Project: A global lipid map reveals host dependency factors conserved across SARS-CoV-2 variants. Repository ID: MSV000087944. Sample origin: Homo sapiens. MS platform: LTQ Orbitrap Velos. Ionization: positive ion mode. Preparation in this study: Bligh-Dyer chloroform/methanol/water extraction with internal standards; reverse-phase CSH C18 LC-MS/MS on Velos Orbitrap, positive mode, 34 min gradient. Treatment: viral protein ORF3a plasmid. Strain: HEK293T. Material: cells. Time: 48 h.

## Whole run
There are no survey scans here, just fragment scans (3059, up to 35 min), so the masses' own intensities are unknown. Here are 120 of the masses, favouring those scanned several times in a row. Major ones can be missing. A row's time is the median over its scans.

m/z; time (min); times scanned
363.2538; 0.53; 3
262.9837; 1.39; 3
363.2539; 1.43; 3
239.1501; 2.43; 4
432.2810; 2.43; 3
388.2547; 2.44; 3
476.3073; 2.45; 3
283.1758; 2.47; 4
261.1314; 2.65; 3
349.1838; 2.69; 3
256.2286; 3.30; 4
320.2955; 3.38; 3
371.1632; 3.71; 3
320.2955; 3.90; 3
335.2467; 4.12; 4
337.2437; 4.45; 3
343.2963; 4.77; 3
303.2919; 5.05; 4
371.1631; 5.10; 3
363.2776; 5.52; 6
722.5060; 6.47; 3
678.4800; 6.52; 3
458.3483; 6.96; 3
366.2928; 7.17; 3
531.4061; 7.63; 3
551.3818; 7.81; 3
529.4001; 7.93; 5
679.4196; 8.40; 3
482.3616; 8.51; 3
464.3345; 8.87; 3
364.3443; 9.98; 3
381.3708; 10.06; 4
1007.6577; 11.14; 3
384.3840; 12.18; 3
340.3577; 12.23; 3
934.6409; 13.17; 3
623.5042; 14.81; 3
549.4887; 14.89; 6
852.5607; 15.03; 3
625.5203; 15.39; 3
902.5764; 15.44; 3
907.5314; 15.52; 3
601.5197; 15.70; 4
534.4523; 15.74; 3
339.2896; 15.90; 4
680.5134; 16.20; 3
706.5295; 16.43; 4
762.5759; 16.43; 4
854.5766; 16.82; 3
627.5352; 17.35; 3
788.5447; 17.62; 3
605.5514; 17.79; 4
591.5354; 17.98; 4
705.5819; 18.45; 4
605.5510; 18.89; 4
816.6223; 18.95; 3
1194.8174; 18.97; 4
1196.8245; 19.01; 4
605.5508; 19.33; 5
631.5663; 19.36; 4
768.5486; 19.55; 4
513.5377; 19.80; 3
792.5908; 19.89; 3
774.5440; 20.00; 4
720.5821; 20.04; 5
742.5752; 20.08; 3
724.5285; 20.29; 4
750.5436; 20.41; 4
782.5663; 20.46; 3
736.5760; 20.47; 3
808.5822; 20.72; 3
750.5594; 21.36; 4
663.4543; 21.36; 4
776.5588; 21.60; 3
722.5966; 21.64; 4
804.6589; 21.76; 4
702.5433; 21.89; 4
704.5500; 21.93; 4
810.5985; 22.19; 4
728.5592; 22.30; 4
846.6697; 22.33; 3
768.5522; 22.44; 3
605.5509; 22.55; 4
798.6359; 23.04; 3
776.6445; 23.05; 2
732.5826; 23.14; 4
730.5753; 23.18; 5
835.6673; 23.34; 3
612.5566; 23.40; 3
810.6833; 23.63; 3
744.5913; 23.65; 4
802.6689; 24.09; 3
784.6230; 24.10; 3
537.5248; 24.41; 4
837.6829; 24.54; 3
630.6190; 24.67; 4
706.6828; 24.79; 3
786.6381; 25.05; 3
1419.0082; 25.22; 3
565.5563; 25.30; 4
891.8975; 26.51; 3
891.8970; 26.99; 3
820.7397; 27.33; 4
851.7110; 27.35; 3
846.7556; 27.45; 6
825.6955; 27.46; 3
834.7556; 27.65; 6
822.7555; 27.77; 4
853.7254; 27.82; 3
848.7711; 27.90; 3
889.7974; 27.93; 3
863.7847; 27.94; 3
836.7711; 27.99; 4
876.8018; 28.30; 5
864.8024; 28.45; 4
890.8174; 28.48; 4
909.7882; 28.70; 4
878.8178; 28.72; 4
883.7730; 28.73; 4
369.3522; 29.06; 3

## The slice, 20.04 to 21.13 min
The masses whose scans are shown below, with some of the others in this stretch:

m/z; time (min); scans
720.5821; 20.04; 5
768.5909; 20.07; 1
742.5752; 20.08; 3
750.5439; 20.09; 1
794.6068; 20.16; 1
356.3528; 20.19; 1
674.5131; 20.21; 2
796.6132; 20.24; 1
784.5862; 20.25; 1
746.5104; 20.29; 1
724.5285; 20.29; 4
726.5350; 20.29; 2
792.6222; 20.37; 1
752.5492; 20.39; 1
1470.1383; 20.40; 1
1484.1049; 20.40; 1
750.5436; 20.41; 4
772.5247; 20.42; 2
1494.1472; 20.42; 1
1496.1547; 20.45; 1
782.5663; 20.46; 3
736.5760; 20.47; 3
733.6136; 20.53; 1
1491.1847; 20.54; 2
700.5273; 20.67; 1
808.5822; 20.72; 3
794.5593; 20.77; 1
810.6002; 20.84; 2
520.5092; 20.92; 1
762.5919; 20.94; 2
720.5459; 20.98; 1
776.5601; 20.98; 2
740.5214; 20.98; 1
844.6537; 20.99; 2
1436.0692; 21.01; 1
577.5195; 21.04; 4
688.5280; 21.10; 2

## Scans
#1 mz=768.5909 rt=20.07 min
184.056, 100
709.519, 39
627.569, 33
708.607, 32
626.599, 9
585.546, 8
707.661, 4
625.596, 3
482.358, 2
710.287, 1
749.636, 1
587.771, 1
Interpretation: Best ion formula, uncertain: C44H83NO7P+.

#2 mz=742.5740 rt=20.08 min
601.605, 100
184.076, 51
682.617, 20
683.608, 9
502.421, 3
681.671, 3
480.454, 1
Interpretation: Best ion formula, uncertain: C42H81NO7P+. A better scan would help confirm this.

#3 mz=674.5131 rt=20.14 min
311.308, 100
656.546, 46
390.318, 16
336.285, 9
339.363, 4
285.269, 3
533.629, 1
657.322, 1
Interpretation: Best ion formula, uncertain: C37H73NO7P+. A better scan would help confirm this. Much of the strong signal is not assigned to this ion.

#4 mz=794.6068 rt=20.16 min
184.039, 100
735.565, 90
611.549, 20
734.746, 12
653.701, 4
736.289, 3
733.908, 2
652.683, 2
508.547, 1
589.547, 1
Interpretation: Best ion formula, uncertain: C46H85NO7P+. A better scan would help confirm this.

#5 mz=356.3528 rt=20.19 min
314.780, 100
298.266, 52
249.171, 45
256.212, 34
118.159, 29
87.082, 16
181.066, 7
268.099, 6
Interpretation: Best ion formula, uncertain: C22H46NO2+. Much of the strong signal is not assigned to this ion.

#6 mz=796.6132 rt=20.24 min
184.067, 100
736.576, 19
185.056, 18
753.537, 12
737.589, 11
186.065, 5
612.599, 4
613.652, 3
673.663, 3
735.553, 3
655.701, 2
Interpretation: Best ion formula, uncertain: C46H85NO7P+. The selected precursor is its M+2 isotope peak.

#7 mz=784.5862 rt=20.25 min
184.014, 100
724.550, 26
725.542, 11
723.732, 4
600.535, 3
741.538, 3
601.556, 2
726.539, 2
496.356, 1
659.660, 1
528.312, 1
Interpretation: Best ion formula, uncertain: C44H83NO8P+. A better scan would help confirm this.

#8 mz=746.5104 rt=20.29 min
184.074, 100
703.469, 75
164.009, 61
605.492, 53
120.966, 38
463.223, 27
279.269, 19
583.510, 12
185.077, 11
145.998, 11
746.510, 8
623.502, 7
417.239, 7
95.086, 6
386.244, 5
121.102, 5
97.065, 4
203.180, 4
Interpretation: Best ion formula, uncertain: C41H74NNaO7P+. Class: Glycerophospholipids. A better scan would help confirm this.
Peak assignments:
95.086 = C7H11+
97.065 = C6H9O+
121.102 = C9H13+
145.998 = C2H6NNaO3P+
164.009 = C2H8NNaO4P+
203.180 = C15H23+
279.269 = C19H35O+
386.244 = C18H38NNaO4P+
417.239 = C19H39NaO6P+
463.223 = C23H37NaO6P+
583.510 = C39H67O3+ loss of C2H7NNaO4P
703.469 = C39H69NaO7P+ loss of C2H5N
746.510 = C41H74NNaO7P+ (precursor)

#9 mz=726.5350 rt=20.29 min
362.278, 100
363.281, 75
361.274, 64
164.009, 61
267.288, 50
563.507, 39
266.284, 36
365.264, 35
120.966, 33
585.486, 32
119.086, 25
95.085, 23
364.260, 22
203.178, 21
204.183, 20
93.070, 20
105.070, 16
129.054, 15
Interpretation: Best ion formula, uncertain: C41H75NO7P+. The selected precursor is its M+2 isotope peak.

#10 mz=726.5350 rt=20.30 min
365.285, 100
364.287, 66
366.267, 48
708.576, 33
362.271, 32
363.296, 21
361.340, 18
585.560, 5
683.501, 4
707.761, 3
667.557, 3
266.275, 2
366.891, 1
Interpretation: Ion formula C41H75NO7P+; adduct and structure open. The selected precursor is its M+2 isotope peak.

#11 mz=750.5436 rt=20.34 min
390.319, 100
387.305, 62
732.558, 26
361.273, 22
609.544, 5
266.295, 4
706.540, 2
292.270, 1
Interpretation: Ion formula C43H77NO7P+; adduct and structure open.

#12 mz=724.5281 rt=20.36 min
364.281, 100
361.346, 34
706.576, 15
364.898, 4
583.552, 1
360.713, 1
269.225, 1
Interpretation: Best ion formula, uncertain: C41H75NO7P+. A better scan would help confirm this.

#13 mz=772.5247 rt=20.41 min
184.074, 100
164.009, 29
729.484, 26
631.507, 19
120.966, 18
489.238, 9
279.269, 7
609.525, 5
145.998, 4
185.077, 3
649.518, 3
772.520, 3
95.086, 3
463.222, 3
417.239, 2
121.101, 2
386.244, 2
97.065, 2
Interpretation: Best ion formula, uncertain: C43H76NNaO7P+. Class: Glycerophospholipids.
Peak assignments:
145.998 = C2H6NNaO3P+
164.009 = C2H8NNaO4P+
279.269 = C19H35O+
489.238 = C25H39NaO6P+
609.525 = C41H69O3+ loss of C2H7NNaO4P
729.484 = C41H71NaO7P+ loss of C2H5N
772.520 = C43H76NNaO7P+ (precursor)

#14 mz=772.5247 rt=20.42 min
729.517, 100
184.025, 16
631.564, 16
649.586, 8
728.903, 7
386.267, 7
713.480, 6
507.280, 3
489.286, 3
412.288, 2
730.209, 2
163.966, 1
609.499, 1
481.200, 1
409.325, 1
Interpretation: Best ion formula, uncertain: C43H76NNaO7P+. A better scan would help confirm this.

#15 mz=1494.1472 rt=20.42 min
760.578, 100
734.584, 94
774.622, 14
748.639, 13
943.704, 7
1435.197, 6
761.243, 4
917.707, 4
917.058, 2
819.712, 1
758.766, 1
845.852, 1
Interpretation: Best ion formula, uncertain: C80H164N2NaO16P2+. This ion alone may not settle the call. Much of the strong signal is not assigned to this ion.

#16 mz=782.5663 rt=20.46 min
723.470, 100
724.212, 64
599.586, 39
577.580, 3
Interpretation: Best ion formula, uncertain: C42H82NNaO8P+. A better scan would help confirm this. Much of the strong signal is not assigned to this ion.

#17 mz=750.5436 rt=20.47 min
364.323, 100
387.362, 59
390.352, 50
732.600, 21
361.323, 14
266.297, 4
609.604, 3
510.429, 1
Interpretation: Ion formula C43H77NO7P+; adduct and structure open. Class: Glycerophospholipids. A better scan would help confirm this.
Peak assignments:
364.323 = C23H42NO2+
387.362 = C27H47O+

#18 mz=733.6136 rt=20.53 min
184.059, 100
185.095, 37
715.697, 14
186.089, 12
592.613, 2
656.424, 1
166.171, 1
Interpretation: Best ion formula, uncertain: C41H84N2O6P+. The selected precursor is its M+2 isotope peak.

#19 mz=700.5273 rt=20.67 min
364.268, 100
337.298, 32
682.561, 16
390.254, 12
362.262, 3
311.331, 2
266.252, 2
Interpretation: Ion formula C39H75NO7P+; adduct and structure open. A better scan would help confirm this.

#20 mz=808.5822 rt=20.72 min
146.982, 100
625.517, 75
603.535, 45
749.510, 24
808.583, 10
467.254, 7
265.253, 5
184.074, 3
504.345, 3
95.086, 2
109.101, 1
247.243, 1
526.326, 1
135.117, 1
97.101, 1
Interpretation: Likely formula C44H84NO8P ([M+Na]+, ion C44H84NNaO8P+). Class: Glycerophospholipids.
Peak assignments:
146.982 = C2H5NaO4P+
265.253 = C18H33O+
467.254 = C23H41NaO6P+
603.535 = C39H71O4+
749.510 = C41H75NaO8P+ loss of C3H9N
808.583 = C44H84NNaO8P+ (precursor)

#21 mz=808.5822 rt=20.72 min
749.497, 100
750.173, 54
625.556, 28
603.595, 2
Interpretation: Best ion formula, uncertain: C44H84NNaO8P+. A better scan would help confirm this.

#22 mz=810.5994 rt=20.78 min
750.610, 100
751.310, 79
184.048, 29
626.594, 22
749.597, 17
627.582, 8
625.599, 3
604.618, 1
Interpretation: Best ion formula, uncertain: C46H85NO8P+. A better scan would help confirm this.

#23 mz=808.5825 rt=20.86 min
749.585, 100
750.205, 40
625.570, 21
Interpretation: Likely the lipid PC 36:2 (C44H84NO8P, [M+Na]+). A better scan would help confirm this.
Peak assignments:
625.570 = C39H78O3P+ loss of C5H6NNaO5
749.585 = C43H83NaO6P+ loss of CHNO2

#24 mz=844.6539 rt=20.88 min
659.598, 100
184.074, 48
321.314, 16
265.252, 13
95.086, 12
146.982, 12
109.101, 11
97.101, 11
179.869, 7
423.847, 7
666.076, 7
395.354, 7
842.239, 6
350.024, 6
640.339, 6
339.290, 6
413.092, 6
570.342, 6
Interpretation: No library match. Formula: undetermined. Fragments with one fitting formula: 109.101 C8H13+, 97.101 C7H13+, 95.086 C7H11+.

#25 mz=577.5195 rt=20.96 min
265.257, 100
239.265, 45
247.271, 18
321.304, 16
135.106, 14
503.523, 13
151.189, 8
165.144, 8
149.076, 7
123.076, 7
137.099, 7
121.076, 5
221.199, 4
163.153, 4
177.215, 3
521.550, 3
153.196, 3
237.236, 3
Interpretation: Best ion formula, uncertain: C37H69O4+. A better scan would help confirm this. Much of the strong signal is not assigned to this ion.

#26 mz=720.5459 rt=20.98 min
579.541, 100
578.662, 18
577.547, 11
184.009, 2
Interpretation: Best ion formula, uncertain: C39H77NO8P+. The selected precursor is its M+2 isotope peak.

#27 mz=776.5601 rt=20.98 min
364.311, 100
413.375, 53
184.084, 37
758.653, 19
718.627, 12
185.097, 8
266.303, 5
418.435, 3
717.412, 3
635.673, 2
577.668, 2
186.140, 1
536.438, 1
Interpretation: Best ion formula, uncertain: C45H79NO7P+. A better scan would help confirm this.

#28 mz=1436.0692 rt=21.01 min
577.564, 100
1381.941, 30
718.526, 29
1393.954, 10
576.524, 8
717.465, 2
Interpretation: Best ion formula, uncertain: C78H153N2O16P2+. This ion alone may not settle the call. Much of the strong signal is not assigned to this ion.

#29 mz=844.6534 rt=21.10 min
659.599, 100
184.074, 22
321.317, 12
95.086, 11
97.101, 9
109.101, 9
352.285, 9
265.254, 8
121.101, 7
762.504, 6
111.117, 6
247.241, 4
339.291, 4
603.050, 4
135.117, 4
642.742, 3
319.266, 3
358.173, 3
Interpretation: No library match. Formula: undetermined. Fragments with one fitting formula: 121.101 C9H13+, 111.117 C8H15+, 109.101 C8H13+, 97.101 C7H13+, 95.086 C7H11+.

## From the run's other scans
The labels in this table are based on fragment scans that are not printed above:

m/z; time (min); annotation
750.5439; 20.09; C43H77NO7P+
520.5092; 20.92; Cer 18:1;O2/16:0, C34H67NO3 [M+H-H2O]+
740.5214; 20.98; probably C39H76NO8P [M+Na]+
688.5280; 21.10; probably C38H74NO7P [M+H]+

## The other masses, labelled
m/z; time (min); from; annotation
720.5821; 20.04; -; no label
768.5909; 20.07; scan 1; tentatively C44H83NO7P+
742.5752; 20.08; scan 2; tentatively C42H81NO7P+
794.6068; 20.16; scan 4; tentatively C46H85NO7P+
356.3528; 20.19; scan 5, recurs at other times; tentatively C22H46NO2+ (the spectrum may be mixed) (perhaps background, or a peak's tail)
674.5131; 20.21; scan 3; tentatively C37H73NO7P+ (the spectrum may be mixed)
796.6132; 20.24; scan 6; perhaps an isotope peak of C46H85NO7P+
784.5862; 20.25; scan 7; tentatively C44H83NO8P+
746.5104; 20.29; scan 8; tentatively C41H74NNaO7P+
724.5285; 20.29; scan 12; tentatively C41H75NO7P+
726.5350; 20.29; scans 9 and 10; perhaps an isotope peak of C41H75NO7P+
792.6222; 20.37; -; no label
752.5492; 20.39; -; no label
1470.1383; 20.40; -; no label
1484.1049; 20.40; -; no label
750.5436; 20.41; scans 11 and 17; probably C43H77NO7P+
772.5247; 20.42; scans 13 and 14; tentatively C43H76NNaO7P+
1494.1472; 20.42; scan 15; tentatively C80H164N2NaO16P2+ (the spectrum may be mixed)
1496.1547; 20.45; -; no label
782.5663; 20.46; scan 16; tentatively C42H82NNaO8P+ (the spectrum may be mixed)
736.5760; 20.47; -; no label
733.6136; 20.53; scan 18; perhaps an isotope peak of C41H84N2O6P+
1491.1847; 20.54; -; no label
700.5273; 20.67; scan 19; probably C39H75NO7P+
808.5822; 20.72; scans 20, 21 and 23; likely PC 36:2, C44H84NO8P [M+Na]+
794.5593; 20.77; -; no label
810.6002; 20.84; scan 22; tentatively C46H85NO8P+
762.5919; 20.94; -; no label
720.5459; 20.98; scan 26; perhaps an isotope peak of C39H77NO8P+
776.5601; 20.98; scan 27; tentatively C45H79NO7P+
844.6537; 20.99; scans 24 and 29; no label
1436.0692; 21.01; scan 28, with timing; probably [2M+H]+ of the molecule that gives 740.5214 (C39H76NO8P)
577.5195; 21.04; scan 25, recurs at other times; tentatively C37H69O4+ (the spectrum may be mixed) (perhaps background, or a peak's tail)

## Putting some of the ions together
- At 20.98 min, 2 masses probably come from one molecule, C39H76NO8P: 740.5214 [M+Na]+ and 1436.0692 [2M+H]+.